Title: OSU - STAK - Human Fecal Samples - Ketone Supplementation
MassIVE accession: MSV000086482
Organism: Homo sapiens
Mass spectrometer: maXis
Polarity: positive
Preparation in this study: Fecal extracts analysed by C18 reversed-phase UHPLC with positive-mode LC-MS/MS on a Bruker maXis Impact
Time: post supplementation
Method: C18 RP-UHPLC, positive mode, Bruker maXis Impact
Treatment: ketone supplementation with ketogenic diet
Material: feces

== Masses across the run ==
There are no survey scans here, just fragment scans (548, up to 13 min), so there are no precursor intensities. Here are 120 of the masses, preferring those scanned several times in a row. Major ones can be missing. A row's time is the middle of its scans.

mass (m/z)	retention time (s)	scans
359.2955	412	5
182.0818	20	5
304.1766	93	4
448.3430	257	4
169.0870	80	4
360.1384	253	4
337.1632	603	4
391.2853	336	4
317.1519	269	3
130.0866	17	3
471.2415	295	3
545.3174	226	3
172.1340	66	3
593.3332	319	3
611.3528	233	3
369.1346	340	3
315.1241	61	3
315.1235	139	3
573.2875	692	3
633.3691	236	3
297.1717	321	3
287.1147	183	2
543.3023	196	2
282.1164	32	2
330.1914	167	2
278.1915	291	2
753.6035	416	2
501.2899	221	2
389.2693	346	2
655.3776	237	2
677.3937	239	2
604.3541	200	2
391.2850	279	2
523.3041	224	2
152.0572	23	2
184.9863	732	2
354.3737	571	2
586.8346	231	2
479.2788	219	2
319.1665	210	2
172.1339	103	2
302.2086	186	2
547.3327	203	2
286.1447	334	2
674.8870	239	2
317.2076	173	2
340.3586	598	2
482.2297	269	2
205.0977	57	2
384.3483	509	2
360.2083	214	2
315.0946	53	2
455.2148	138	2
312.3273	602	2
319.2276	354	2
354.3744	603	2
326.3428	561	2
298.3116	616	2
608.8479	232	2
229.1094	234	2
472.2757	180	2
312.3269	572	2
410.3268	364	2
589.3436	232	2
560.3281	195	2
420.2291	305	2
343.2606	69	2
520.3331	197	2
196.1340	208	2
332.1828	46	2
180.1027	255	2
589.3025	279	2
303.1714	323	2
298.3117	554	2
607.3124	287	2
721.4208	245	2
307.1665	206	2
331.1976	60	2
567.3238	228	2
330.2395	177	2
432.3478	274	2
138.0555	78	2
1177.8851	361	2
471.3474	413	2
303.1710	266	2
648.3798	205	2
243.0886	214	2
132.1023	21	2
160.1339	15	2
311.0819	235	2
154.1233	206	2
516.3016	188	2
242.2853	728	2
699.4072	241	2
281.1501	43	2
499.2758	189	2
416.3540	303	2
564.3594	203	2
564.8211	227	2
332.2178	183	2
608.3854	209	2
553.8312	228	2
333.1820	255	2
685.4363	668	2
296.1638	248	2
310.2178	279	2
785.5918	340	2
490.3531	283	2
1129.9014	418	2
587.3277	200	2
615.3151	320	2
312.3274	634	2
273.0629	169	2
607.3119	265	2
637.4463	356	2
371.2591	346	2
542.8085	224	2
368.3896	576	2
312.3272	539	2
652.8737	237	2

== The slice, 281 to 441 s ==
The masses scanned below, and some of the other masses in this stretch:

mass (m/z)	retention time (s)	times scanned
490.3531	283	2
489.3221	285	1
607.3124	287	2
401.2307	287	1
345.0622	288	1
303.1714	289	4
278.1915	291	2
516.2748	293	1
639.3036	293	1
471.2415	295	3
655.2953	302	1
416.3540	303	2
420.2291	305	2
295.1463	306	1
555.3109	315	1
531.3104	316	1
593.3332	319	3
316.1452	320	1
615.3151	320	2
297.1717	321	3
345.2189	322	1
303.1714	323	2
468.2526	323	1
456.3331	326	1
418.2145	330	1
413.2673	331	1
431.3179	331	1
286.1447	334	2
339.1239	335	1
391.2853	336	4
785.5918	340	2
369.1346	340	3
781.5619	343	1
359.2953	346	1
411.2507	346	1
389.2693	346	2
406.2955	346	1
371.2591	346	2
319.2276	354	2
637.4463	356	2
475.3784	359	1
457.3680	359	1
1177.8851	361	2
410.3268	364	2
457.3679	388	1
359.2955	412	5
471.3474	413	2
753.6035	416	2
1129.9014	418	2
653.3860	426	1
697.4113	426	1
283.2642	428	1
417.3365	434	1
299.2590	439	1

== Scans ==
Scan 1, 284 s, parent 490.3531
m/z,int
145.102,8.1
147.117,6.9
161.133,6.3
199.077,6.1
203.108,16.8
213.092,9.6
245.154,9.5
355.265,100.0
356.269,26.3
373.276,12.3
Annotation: Ion formula probably C29H48NO5+. Estimated probability 0.77. Likely class: Steroids and steroid derivatives.
Peak assignments:
- 145.102 C11H13+
- 147.117 C11H15+
- 161.133 C12H17+
- 199.077 C13H11O2+
- 203.108 C13H15O2+
- 213.092 C14H13O2+
- 245.154 C16H21O2+
- 355.265 C24H35O2+ (C5H13NO3 lost)
- 373.276 C24H37O3+ (C5H11NO2 lost)

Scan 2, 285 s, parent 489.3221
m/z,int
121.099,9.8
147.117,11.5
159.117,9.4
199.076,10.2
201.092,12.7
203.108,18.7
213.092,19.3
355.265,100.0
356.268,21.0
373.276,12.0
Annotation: Ion formula probably C29H45O6+. Estimated probability 0.54.
Peak assignments:
- 147.117 C11H15+
- 159.117 C12H15+
- 199.076 C13H11O2+
- 201.092 C13H13O2+
- 203.108 C13H15O2+
- 213.092 C14H13O2+
- 355.265 C24H35O2+ (C5H10O4 lost)
- 373.276 C24H37O3+ (C5H8O3 lost)

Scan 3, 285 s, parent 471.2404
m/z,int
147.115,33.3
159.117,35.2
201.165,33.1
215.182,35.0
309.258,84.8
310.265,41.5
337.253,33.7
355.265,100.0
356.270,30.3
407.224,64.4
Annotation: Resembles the [M+H]+ spectrum of 12-Ketolithocholic acid (CC(CCC(=O)O)C1CCC2C3CCC4CC(O)CCC4(C)C3CC(=O)C12C, m/z 391.2843); the precursor differs by +O3S. That gives C24H38O7S ([M+H]+). The link is tentative.
Peak assignments:
- 159.117 C12H15+
- 201.165 C15H21+
- 215.182 C13H27S+
- 309.258 C23H33+
- 310.265 C23H34+•
- 355.265 C21H39O2S+ (C3O5 lost)
- 407.224 C23H35O4S+ (CH2O2 + H2O lost)

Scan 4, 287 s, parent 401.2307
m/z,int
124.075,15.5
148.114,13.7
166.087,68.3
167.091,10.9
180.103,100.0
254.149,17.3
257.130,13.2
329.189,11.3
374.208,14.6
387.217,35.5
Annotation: Fragments with one fitting formula: 148.114 C10H14N+.

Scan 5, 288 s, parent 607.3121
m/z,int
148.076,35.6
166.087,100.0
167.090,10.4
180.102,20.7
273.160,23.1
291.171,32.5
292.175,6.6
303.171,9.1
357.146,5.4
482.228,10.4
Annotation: Likely formula C33H42N4O7 ([M+H]+, ion C33H43N4O7+). Estimated probability 0.72. Likely class: Tetrapyrroles and derivatives.
Peak assignments:
- 148.076 C9H10NO+
- 166.087 C9H12NO2+
- 180.102 C10H14NO2+
- 273.160 C16H21N2O2+
- 291.171 C16H23N2O3+
- 303.171 C17H23N2O3+
- 357.146 C19H21N2O5+
- 482.228 C26H32N3O6+ (C7H11NO lost)

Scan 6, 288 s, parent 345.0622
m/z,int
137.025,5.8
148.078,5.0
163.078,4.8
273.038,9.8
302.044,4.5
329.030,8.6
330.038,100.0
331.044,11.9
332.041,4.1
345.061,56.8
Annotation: Likely formula C17H12O8 ([M+H]+, ion C17H13O8+). Estimated probability 0.93.
Peak assignments:
- 137.025 C7H5O3+
- 273.038 C14H9O6+ (C3H4O2 lost)
- 329.030 C16H9O8+ (CH4 lost)
- 330.038 C16H10O8+•
- 331.044 C16H11O8+ (CH2 lost)
- 345.061 C17H13O8+ (precursor)

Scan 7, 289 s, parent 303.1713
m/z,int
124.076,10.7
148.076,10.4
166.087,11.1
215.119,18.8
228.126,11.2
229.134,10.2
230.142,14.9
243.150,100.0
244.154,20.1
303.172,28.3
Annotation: The ion is C17H23N2O3+. Estimated probability 1.00. Likely class: Tetrapyrroles and derivatives.
Peak assignments:
- 124.076 C7H10NO+ (C10H13NO2 lost)
- 148.076 C9H10NO+ (C8H13NO2 lost)
- 166.087 C9H12NO2+ (C8H11NO lost)
- 215.119 C13H15N2O+ (C4H8O2 lost)
- 228.126 C14H16N2O+•
- 229.134 C14H17N2O+ (C3H6O2 lost)
- 230.142 C14H18N2O+•
- 243.150 C15H19N2O+ (C2H4O2 lost)
- 303.172 C17H23N2O3+ (precursor)

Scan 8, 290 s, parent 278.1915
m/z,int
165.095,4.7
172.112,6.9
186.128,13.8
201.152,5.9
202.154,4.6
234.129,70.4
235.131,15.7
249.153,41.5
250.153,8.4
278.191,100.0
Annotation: The ion is C20H24N+. Estimated probability 1.00.
Peak assignments:
- 172.112 C12H14N+ (C8H10 lost)
- 186.128 C13H16N+ (C7H8 lost)
- 234.129 C17H16N+ (C3H8 lost)
- 249.153 C18H19N+•
- 278.191 C20H24N+ (precursor)

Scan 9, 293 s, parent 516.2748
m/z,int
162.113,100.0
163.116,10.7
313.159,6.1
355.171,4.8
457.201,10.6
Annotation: Candidate ion formulas, none certain: C24H42N3O7S+, score 0.09. Precursor loses C3H9N to 457.201.

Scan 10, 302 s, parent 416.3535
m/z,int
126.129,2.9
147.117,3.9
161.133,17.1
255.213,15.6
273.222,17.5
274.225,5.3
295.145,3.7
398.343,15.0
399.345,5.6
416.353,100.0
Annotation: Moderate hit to Tomatidine, CC1CCC2(NC1)OC1CC3C4CCC5CC(O)CCC5(C)C4CCC3(C)C1C2C; C27H45NO2 as [M+H]+. The formula is firmer than the structure.
Peak assignments:
- 126.129 C8H16N+
- 147.117 C11H15+
- 161.133 C12H17+
- 255.213 C19H27+ (C8H19NO2 lost)
- 273.222 C19H29O+ (C8H17NO lost)
- 398.343 C27H44NO+ (H2O lost)
- 416.353 C27H46NO2+ (precursor)

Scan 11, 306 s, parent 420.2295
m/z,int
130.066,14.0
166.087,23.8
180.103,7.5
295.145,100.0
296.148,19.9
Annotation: Ion formula probably C25H30N3O3+. Estimated probability 0.61.
Peak assignments:
- 130.066 C9H8N+
- 166.087 C9H12NO2+
- 180.103 C10H14NO2+
- 295.145 C18H19N2O2+ (C7H11NO lost)

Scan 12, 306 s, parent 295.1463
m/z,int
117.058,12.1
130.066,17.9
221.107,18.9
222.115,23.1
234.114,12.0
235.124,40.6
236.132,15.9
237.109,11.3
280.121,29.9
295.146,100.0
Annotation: The ion is C18H19N2O2+. Estimated probability 0.99. Likely class: Indoles and derivatives.
Peak assignments:
- 117.058 C8H7N+•
- 130.066 C9H8N+ (C9H11NO2 lost)
- 221.107 C15H13N2+ (C3H6O2 lost)
- 222.115 C15H14N2+•
- 234.114 C16H14N2+•
- 235.124 C16H15N2+ (C2H4O2 lost)
- 236.132 C16H16N2+•
- 280.121 C17H16N2O2+•
- 295.146 C18H19N2O2+ (precursor)

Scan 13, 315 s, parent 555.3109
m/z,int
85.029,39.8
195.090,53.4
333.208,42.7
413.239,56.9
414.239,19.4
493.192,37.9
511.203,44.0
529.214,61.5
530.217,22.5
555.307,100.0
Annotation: Fragments with one fitting formula: 85.029 C4H5O2+.

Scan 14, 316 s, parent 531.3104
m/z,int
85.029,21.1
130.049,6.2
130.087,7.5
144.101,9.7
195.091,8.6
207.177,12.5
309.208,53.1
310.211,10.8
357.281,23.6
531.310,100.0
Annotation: Fragments with one fitting formula: 85.029 C4H5O2+.

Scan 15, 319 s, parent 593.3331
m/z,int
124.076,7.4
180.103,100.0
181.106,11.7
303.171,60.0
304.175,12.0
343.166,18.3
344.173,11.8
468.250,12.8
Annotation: [M+H]+ of C33H44N4O6; best candidate, uncertain: Urobilinogen, CCC1=C(C)C(Cc2[nH]c(Cc3[nH]c(CC4NC(=O)C(C)=C4CC)c(C)c3CCC(=O)O)c(CCC(=O)O)c2C)NC1=O. Estimated probability 0.65. Likely class: Tetrapyrroles and derivatives.
Candidates for C33H44N4O6 [M+H]+, with the chance of each:
- Urobilinogen, CCC1=C(C)C(Cc2[nH]c(Cc3[nH]c(CC4NC(=O)C(C)=C4CC)c(C)c3CCC(=O)O)c(CCC(=O)O)c2C)NC1=O 65%
- CCC1=C(C)C(Cc2[nH]c(Cc3[nH]c(CC4NC(=O)C(CC)=C4C)c(C)c3CCC(=O)O)c(CCC(=O)O)c2C)NC1=O 6%
- none of these 29%
Peak assignments:
- 124.076 C7H10NO+
- 180.103 C10H14NO2+
- 303.171 C17H23N2O3+
- 343.166 C19H23N2O4+
- 344.173 C19H24N2O4+•
- 468.250 C26H34N3O5+ (C7H11NO lost)

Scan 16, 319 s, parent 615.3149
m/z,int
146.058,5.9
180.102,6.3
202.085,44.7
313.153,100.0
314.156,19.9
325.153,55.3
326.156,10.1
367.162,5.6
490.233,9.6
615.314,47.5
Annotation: Comes out with scan 15, and together they fit one molecule, C33H44N4O6, as [M+H]+ there and [M+Na]+ here. [M+Na]+ of C33H44N4O6; best candidate, uncertain: Urobilinogen, CCC1=C(C)C(Cc2[nH]c(Cc3[nH]c(CC4NC(=O)C(C)=C4CC)c(C)c3CCC(=O)O)c(CCC(=O)O)c2C)NC1=O. Estimated probability 0.56. Likely class: Tetrapyrroles and derivatives.
Candidates for C33H44N4O6 [M+Na]+, with the chance of each:
- Urobilinogen, CCC1=C(C)C(Cc2[nH]c(Cc3[nH]c(CC4NC(=O)C(C)=C4CC)c(C)c3CCC(=O)O)c(CCC(=O)O)c2C)NC1=O 56%
- CCC1=C(C)C(Cc2[nH]c(Cc3[nH]c(CC4NC(=O)C(CC)=C4C)c(C)c3CCC(=O)O)c(CCC(=O)O)c2C)NC1=O 16%
- none of these 28%
Peak assignments:
- 146.058 C7H9NNaO+
- 180.102 C10H14NO2+
- 202.085 C10H13NNaO2+
- 615.314 C33H44N4NaO6+ (precursor)

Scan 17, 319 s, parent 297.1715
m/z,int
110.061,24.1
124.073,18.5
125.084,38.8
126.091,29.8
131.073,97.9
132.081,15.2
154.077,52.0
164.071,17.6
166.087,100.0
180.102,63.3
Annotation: Fragments with one fitting formula: 132.081 C9H10N+.

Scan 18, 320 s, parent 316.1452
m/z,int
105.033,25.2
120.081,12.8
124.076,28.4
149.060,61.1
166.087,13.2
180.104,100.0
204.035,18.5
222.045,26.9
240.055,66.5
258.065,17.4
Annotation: Fragments with one fitting formula: 120.081 C8H10N+.

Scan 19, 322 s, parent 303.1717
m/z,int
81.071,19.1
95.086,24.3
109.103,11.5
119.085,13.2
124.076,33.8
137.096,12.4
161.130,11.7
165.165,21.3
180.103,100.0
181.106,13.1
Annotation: Likely formula C17H22N2O3 ([M+H]+, ion C17H23N2O3+). This scan alone may not settle the call. Estimated probability 0.70.
Peak assignments:
- 95.086 C7H11+
- 119.085 C9H11+ (C8H12N2O3 lost)
- 124.076 C7H10NO+ (C10H13NO2 lost)
- 137.096 C9H13O+ (C8H10N2O2 lost)
- 180.103 C10H14NO2+ (C7H9NO lost)

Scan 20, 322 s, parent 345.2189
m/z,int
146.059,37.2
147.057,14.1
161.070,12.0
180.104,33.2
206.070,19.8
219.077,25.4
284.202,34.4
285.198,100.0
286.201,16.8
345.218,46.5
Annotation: Likely formula C20H28N2O3 ([M+H]+, ion C20H29N2O3+). Estimated probability 0.83.
Peak assignments:
- 146.059 C9H8NO+ (C11H21NO2 lost)
- 147.057 C8H7N2O+ (C12H22O2 lost)
- 180.104 C10H14NO2+ (C10H15NO lost)
- 206.070 C10H10N2O3+•
- 219.077 C11H11N2O3+ (C9H18 lost)
- 284.202 C19H26NO+ (CH3NO2 lost)
- 285.198 C18H25N2O+ (C2H4O2 lost)
- 345.218 C20H29N2O3+ (precursor)

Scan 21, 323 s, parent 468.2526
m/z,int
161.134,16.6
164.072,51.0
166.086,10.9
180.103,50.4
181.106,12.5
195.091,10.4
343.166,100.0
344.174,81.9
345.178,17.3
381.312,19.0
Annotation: Fragments with one fitting formula: 161.134 C12H17+.

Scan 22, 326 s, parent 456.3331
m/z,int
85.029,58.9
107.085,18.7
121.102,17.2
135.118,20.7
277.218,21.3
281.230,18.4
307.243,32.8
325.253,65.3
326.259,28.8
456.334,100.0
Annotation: [M+H]+ of CAR 18:2;O2, C25H45NO6 (rule-based lipid annotation). The places of the oxygens and of any double bond are not determined.
Peak assignments:
- 85.029 C4H5O2+
- 107.085 C8H11+
- 121.102 C9H13+
- 135.118 C10H15+
- 277.218 C18H29O2+ (C7H17NO4 lost)
- 307.243 C23H31+
- 325.253 C23H33O+
- 456.334 C25H46NO6+ (precursor)

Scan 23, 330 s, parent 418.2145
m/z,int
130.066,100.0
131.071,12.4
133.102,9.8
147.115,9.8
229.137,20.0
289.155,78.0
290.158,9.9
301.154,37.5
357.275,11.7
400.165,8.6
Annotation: Likely formula C25H27N3O3 ([M+H]+, ion C25H28N3O3+). Estimated probability 0.83.
Peak assignments:
- 130.066 C9H8N+
- 133.102 C10H13+
- 289.155 C16H21N2O3+ (C9H7N lost)
- 301.154 C17H21N2O3+ (C8H7N lost)

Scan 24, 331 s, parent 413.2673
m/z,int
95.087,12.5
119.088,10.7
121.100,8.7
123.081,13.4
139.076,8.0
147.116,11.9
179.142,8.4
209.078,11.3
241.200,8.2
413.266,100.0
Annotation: Ion formula probably C24H38NaO4+. Estimated probability 0.66.
Candidates for C24H38O4 [M+Na]+, with the chance of each:
- Apocholic acid, CC(CCC(=O)O)C1CCC2=C3CCC4CC(O)CCC4(C)C3CC(O)C21C 24%
- none of these 76%
Peak assignments:
- 95.087 C7H11+
- 123.081 C8H11O+
- 139.076 C8H11O2+
- 147.116 C11H15+
- 179.142 C10H20NaO+
- 209.078 C9H14NaO4+
- 413.266 C24H38NaO4+ (precursor)

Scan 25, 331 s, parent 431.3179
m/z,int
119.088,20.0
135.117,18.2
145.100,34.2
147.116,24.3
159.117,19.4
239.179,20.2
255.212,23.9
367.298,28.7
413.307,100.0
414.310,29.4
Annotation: Likely CC(CCCC(CO)C(=O)O)C1CCC2C3C(O)CC4CC(O)CCC4(C)C3CC(O)C12C or a close isomer (C27H46O6, [M+H-2H2O]+). Estimated probability 0.85. Likely class: Steroids and steroid derivatives.
Candidates for C27H46O6 [M+H-2H2O]+, with the chance of each:
- CC(CCCC(CO)C(=O)O)C1CCC2C3C(O)CC4CC(O)CCC4(C)C3CC(O)C12C 30%
- CC(CCC(O)C(C)C(=O)O)C1CCC2C3C(O)CC4CC(O)CCC4(C)C3CC(O)C12C 7%
- CC(CC(O)CC(C)C1CCC2C3C(O)CC4CC(O)CCC4(C)C3CC(O)C12C)C(=O)O 4%
- none of these 59%
Peak assignments:
- 135.117 C10H15+
- 147.116 C11H15+
- 159.117 C12H15+
- 239.179 C18H23+ (C9H20O4 lost)
- 255.212 C19H27+ (C8H16O4 lost)
- 367.298 C26H39O+ (CH2O2 + H2O lost)
- 413.307 C27H41O3+ (H2O lost)

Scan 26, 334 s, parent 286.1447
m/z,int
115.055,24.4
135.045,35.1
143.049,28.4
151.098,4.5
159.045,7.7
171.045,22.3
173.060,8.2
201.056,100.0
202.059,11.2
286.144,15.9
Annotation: [M+H]+, C17H19NO3, O=C(C=CC=Cc1ccc2c(c1)OCO2)N1CCCCC1, Piperine [level 2]. Compound class: Alkaloids and derivatives.
Peak assignments:
- 115.055 C9H7+ (C8H13NO3 lost)
- 135.045 C8H7O2+ (C9H13NO lost)
- 143.049 C10H7O+ (C7H13NO2 lost)
- 159.045 C10H7O2+ (C7H13NO lost)
- 171.045 C11H7O2+ (C6H13NO lost)
- 173.060 C11H9O2+ (piece *C=CC=Cc1ccc2c(c1)OCO2)
- 201.056 C12H9O3+ (piece *C(=O)C=CC=Cc1ccc2c(c1)OCO2)
- 286.144 C17H20NO3+ (precursor)

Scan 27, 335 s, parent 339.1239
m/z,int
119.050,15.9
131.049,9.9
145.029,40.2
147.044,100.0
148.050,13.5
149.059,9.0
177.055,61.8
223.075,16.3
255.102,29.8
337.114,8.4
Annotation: Demethoxycurcumin, C20H18O5, [M+H]+, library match (level 2). SMILES COc1cc(C=CC(=O)CC(=O)C=Cc2ccc(O)cc2)ccc1O.
Peak assignments:
- 119.050 C8H7O+ (piece *C=Cc1ccc(O)cc1)
- 131.049 C9H7O+
- 145.029 C9H5O2+ (C11H14O3 lost)
- 147.044 C9H7O2+ coumaroyl acylium
- 177.055 C10H9O3+ feruloyl acylium
- 223.075 C15H11O2+ (C5H8O3 lost)
- 255.102 C16H15O3+ (C4H4O2 lost)

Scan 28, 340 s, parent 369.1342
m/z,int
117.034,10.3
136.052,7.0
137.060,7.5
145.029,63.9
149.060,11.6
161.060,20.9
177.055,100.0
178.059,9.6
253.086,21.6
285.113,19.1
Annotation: curcumin, C21H20O6, [M+H]+, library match (level 2). SMILES COc1cc(C=CC(=O)CC(=O)C=Cc2ccc(O)c(OC)c2)ccc1O The spectrum does not separate it from COc1cc(C=CC(=O)C=C(O)C=Cc2ccc(O)c(OC)c2)ccc1O. (Phenylpropanoids and polyketides / Diarylheptanoids).
Peak assignments:
- 117.034 C8H5O+
- 137.060 C8H9O2+
- 145.029 C9H5O2+
- 149.060 C9H9O2+
- 161.060 C10H9O2+
- 177.055 C10H9O3+ (C11H12O3 lost)
- 253.086 C16H13O3+ (C5H8O3 lost)
- 285.113 C17H17O4+ (C4H4O2 lost)

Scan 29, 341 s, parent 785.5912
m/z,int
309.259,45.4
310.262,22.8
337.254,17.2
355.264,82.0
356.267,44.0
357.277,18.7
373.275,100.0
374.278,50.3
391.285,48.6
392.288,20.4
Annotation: Ion formula probably C48H81O8+. Estimated probability 0.58.
Peak assignments:
- 309.259 C23H33+
- 337.254 C24H33O+
- 355.264 C24H35O2+
- 357.277 C24H37O2+
- 373.275 C24H37O3+
- 391.285 C24H39O4+

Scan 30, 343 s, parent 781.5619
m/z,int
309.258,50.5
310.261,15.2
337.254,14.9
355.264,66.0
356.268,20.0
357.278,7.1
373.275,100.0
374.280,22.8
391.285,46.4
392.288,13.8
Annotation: The ion is C48H77O8+. Estimated probability 1.00. Likely class: Steroids and steroid derivatives.
Peak assignments:
- 309.258 C23H33+
- 337.254 C24H33O+
- 355.264 C24H35O2+
- 357.278 C24H37O2+
- 373.275 C24H37O3+
- 391.285 C24H39O4+

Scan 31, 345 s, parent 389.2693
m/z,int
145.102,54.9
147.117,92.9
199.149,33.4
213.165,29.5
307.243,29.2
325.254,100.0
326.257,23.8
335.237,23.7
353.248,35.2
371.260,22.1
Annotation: The ion is C24H37O4+. Estimated probability 1.00.
Peak assignments:
- 145.102 C11H13+
- 147.117 C11H15+
- 199.149 C15H19+ (C9H18O4 lost)
- 213.165 C16H21+ (C8H16O4 lost)
- 307.243 C23H31+
- 325.254 C23H33O+ (CH2O2 + H2O lost)
- 335.237 C24H31O+ (3 H2O lost)
- 353.248 C24H33O2+ (2 H2O lost)
- 371.260 C24H35O3+ (H2O lost)

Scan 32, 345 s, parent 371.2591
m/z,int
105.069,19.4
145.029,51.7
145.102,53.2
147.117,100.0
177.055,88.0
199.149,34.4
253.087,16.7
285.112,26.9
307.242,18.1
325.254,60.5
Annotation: The ion is C24H35O3+. Estimated probability 0.98. Likely class: Steroids and steroid derivatives.
Peak assignments:
- 105.069 C8H9+
- 145.029 C9H5O2+
- 145.102 C11H13+
- 147.117 C11H15+
- 177.055 C10H9O3+ (C14H26 lost)
- 199.149 C15H19+ (C9H16O3 lost)
- 307.242 C23H31+ (CH2O2 + H2O lost)
- 325.254 C23H33O+ (CH2O2 lost)

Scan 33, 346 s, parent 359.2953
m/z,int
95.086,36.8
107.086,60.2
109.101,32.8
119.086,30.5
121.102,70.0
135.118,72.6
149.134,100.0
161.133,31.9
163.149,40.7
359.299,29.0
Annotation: The ion is C24H39O2+. Estimated probability 1.00. Likely class: Steroids and steroid derivatives.
Peak assignments:
- 95.086 C7H11+
- 107.086 C8H11+
- 109.101 C8H13+
- 119.086 C9H11+
- 121.102 C9H13+
- 135.118 C10H15+
- 149.134 C11H17+
- 161.133 C12H17+ (C12H22O2 lost)
- 163.149 C12H19+ (C12H20O2 lost)
- 359.299 C24H39O2+ (precursor)

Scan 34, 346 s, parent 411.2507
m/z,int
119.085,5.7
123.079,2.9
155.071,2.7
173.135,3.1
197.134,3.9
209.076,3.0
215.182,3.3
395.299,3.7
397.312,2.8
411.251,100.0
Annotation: Ion formula probably C24H36NaO4+. This scan alone may not settle the call. Estimated probability 0.76.
Peak assignments:
- 119.085 C9H11+
- 123.079 C6H12NaO+
- 155.071 C8H11O3+
- 215.182 C16H23+ (C8H13NaO4 lost)
- 411.251 C24H36NaO4+ (precursor)

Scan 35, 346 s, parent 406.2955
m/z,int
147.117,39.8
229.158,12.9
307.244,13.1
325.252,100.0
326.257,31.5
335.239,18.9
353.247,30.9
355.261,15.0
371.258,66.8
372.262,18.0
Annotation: Likely formula C24H36O4 ([M+NH4]+, ion C24H40NO4+). Estimated probability 0.96.
Candidates for C24H36O4 [M+NH4]+, with the chance of each:
- 3,12-Diketocholanic acid, CC(CCC(=O)O)C1CCC2C3CCC4CC(=O)CCC4(C)C3CC(=O)C12C 45%
- 3,7-Diketocholanic acid, CC(CCC(=O)O)C1CCC2C3C(=O)CC4CC(=O)CCC4(C)C3CCC12C 7%
- none of these 48%
Peak assignments:
- 147.117 C11H15+
- 229.158 C16H21O+ (C8H19NO3 lost)
- 307.244 C23H31+
- 325.252 C23H33O+
- 335.239 C24H31O+
- 353.247 C24H33O2+ (2 H2O + NH3 lost)
- 371.258 C24H35O3+ (H2O + NH3 lost)

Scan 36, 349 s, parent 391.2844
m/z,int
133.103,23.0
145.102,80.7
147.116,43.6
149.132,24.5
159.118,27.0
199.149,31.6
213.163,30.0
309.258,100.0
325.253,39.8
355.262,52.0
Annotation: Tentative: 12-Ketolithocholic acid (C24H38O4, [M+H]+), CC(CCC(=O)O)C1CCC2C3CCC4CC(O)CCC4(C)C3CC(=O)C12C, or a close isomer.
Peak assignments:
- 133.103 C10H13+
- 145.102 C11H13+
- 147.116 C11H15+
- 149.132 C11H17+
- 159.118 C12H15+
- 199.149 C15H19+ (C9H20O4 lost)
- 213.163 C16H21+ (C8H18O4 lost)
- 309.258 C23H33+
- 355.262 C24H35O2+ (2 H2O lost)

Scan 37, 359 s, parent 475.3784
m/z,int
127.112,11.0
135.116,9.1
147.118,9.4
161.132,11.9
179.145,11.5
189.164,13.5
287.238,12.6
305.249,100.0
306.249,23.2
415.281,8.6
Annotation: The ion is C30H51O4+. Estimated probability 0.98.
Candidates for C30H50O4 [M+H]+, with the chance of each:
- Bryodulcosigenin, CC(CCC(O)C(C)(C)O)C1CCC2(C)C3CC=C4C(CCC(O)C4(C)C)C3(C)C(=O)CC12C 30%
- CCC=CCC=CCC=CCC=CCCCCCCC(=O)OC(CCC)CCCCCC(=O)O 3%
- none of these 67%
Peak assignments:
- 127.112 C8H15O+
- 135.116 C10H15+
- 161.132 C12H17+
- 189.164 C14H21+
- 287.238 C20H31O+ (C10H20O3 lost)
- 305.249 C20H33O2+ (C10H18O2 lost)

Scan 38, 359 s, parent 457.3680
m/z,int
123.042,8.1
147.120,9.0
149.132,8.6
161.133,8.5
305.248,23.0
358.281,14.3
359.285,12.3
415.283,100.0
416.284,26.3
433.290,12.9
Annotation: Ion formula probably C30H49O3+. Some main peaks are unassigned, so the spectrum may be mixed.

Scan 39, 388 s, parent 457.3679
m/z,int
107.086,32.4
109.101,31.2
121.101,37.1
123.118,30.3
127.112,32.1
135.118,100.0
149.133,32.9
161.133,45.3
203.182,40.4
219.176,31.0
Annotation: Likely formula C30H48O3 ([M+H]+, ion C30H49O3+). Estimated probability 0.74.
Peak assignments:
- 107.086 C8H11+
- 109.101 C8H13+
- 121.101 C9H13+
- 123.118 C9H15+
- 127.112 C8H15O+
- 135.118 C10H15+
- 149.133 C11H17+
- 161.133 C12H17+
- 219.176 C15H23O+

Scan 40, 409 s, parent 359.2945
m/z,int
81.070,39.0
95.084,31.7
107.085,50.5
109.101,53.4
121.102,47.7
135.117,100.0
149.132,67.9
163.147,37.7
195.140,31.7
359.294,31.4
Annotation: Tentatively Lithocholic acid, CC(CCC(=O)O)C1CCC2C3CCC4CC(O)CCC4(C)C3CCC12C or a related isomer (C24H40O3, [M+H-H2O]+). Estimated probability 0.53.
Candidates for C24H40O3 [M+H-H2O]+, with the chance of each:
- Lithocholic acid, CC(CCC(=O)O)C1CCC2C3CCC4CC(O)CCC4(C)C3CCC12C 47%
- CC(CCC(=O)O)C1CCC2C3CCC4CCCC(O)C4(C)C3CCC12C 4%
- CC(CCC1CCC2C3CCC4CC(O)CCC4(C)C3CCC12C)C(=O)O 3%
- none of these 46%
Peak assignments:
- 81.070 C6H9+
- 107.085 C8H11+
- 109.101 C8H13+
- 121.102 C9H13+
- 135.117 C10H15+
- 149.132 C11H17+
- 195.140 C12H19O2+ (C12H20 lost)
- 359.294 C24H39O2+ (precursor)

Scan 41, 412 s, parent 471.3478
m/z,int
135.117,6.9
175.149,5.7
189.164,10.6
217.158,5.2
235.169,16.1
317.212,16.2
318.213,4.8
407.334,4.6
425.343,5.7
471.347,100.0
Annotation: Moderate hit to enoxolone, C1(C)(C(=O)O)CCC2(C)CCC3(C)C(=CC(=O)C4C5(C)CCC(O)C(C)(C)C5CCC43C)C2C1; C30H46O4 as [M+H]+. The formula is firmer than the structure. Alternative with the same formula: CC1(C(=O)O)CCC2(C)CCC3(C)C(=C2C1)CC(=O)C1C2(C)CCC(O)C(C)(C)C2CCC13C.
Peak assignments:
- 135.117 C10H15+
- 175.149 C13H19+
- 189.164 C14H21+
- 217.158 C15H21O+
- 235.169 C15H23O2+
- 317.212 C20H29O3+ (C10H18O lost)
- 407.334 C29H43O+ (CH2O2 + H2O lost)
- 471.347 C30H47O4+ (precursor)

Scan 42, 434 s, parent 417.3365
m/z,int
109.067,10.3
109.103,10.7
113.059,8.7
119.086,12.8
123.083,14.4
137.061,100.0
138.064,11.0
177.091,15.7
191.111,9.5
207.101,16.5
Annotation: Ion formula probably C27H45O3+. Estimated probability 0.80.
Peak assignments:
- 113.059 C6H9O2+
- 119.086 C9H11+
- 137.061 C8H9O2+
- 177.091 C11H13O2+
- 207.101 C12H15O3+

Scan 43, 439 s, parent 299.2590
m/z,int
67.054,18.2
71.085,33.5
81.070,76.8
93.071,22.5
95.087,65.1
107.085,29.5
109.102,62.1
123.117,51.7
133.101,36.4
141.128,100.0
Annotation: [M+H]+ of C18H34O3; best candidate, uncertain: 10-Oxooctadecanoic acid, CCCCCCCCC(=O)CCCCCCCCC(=O)O. Estimated probability 0.64. Likely class: Fatty Acyls.
Candidates for C18H34O3 [M+H]+, with the chance of each:
- 10-Oxooctadecanoic acid, CCCCCCCCC(=O)CCCCCCCCC(=O)O 64%
- none of these 36%
Peak assignments:
- 67.054 C5H7+
- 71.085 C5H11+
- 81.070 C6H9+
- 93.071 C7H9+
- 95.087 C7H11+
- 107.085 C8H11+
- 109.102 C8H13+ (C10H22O3 lost)
- 123.117 C9H15+ (C9H20O3 lost)
- 133.101 C10H13+
- 141.128 C9H17O+ (C9H18O2 lost)

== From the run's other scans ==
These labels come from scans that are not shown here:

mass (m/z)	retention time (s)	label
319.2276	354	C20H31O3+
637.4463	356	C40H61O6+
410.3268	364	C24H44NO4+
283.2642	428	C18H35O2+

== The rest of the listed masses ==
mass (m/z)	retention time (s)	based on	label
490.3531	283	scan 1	tentatively C29H48NO5+
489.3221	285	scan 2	tentatively C29H45O6+
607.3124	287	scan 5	probably C33H42N4O7 [M+H]+
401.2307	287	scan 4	unlabelled
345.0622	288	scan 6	probably C17H12O8 [M+H]+
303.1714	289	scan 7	C17H23N2O3+
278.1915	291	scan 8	C20H24N+
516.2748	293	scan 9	unlabelled
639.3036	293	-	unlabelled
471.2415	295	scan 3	probably C24H38O7S [M+H]+
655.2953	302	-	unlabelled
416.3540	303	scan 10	tentatively Tomatidine or an isomer, C27H45NO2 [M+H]+
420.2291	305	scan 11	tentatively C25H30N3O3+
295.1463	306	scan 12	C18H19N2O2+
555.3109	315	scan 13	unlabelled
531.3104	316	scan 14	unlabelled
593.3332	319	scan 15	tentatively Urobilinogen, C33H44N4O6 [M+H]+
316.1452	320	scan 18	unlabelled
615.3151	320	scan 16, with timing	probably [M+Na]+ of the molecule that gives 593.3332 (tentatively Urobilinogen)
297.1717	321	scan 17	unlabelled
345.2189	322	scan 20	probably C20H28N2O3 [M+H]+
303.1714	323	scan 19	probably C17H22N2O3 [M+H]+
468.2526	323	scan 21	unlabelled
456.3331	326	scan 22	CAR 18:2;O2, C25H45NO6 [M+H]+
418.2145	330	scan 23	probably C25H27N3O3 [M+H]+
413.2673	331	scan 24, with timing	probably [M+Na]+ of the molecule that gives 391.2853 (tentatively 12-Ketolithocholic acid or an isomer)
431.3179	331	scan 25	likely CC(CCCC(CO)C(=O)O)C1CCC2C3C(O)CC4CC(O)CCC4(C)C3CC(O)C12C or an isomer, C27H46O6 [M+H-2H2O]+
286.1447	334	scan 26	putatively Piperine, C17H19NO3 [M+H]+
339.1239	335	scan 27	putatively Demethoxycurcumin, C20H18O5 [M+H]+
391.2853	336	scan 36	tentatively 12-Ketolithocholic acid or an isomer, C24H38O4 [M+H]+
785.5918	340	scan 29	tentatively C48H81O8+
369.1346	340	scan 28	putatively curcumin or an isomer, C21H20O6 [M+H]+
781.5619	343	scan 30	C48H77O8+
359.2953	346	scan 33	C24H39O2+
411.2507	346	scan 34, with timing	probably [M+Na]+ of the molecule that gives 406.2955 (C24H36O4)
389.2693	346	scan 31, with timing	probably [M+H]+ of the molecule that gives 406.2955 (C24H36O4)
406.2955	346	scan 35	probably C24H36O4 [M+NH4]+
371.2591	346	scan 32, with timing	probably [M+H-H2O]+ of the molecule that gives 406.2955 (C24H36O4)
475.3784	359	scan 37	C30H51O4+
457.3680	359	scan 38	tentatively C30H49O3+ (the spectrum may be mixed)
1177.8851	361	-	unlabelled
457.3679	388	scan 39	probably C30H48O3 [M+H]+
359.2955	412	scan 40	tentatively Lithocholic acid or an isomer, C24H40O3 [M+H-H2O]+
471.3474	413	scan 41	tentatively enoxolone or an isomer, C30H46O4 [M+H]+
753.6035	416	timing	probably [2M+H]+ of the molecule that gives 359.2955 (tentatively Lithocholic acid or an isomer)
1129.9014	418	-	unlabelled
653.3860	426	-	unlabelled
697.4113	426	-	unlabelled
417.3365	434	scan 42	tentatively C27H45O3+
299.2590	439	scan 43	tentatively 10-Oxooctadecanoic acid, C18H34O3 [M+H]+

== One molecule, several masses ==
- At 319 s, 2 masses probably come from one molecule, tentatively Urobilinogen (C33H44N4O6): 593.3332 [M+H]+ and 615.3151 [M+Na]+.
- At 336 s, 2 masses probably come from one molecule, tentatively 12-Ketolithocholic acid or an isomer (C24H38O4): 391.2853 [M+H]+ and 413.2673 [M+Na]+.
- At 346 s, 4 masses probably come from one molecule, C24H36O4: 406.2955 [M+NH4]+, 389.2693 [M+H]+, 411.2507 [M+Na]+ and 371.2591 [M+H-H2O]+.
- At 412 s, 2 masses probably come from one molecule, tentatively Lithocholic acid or an isomer (C24H40O3): 359.2955 [M+H-H2O]+ and 753.6035 [2M+H]+.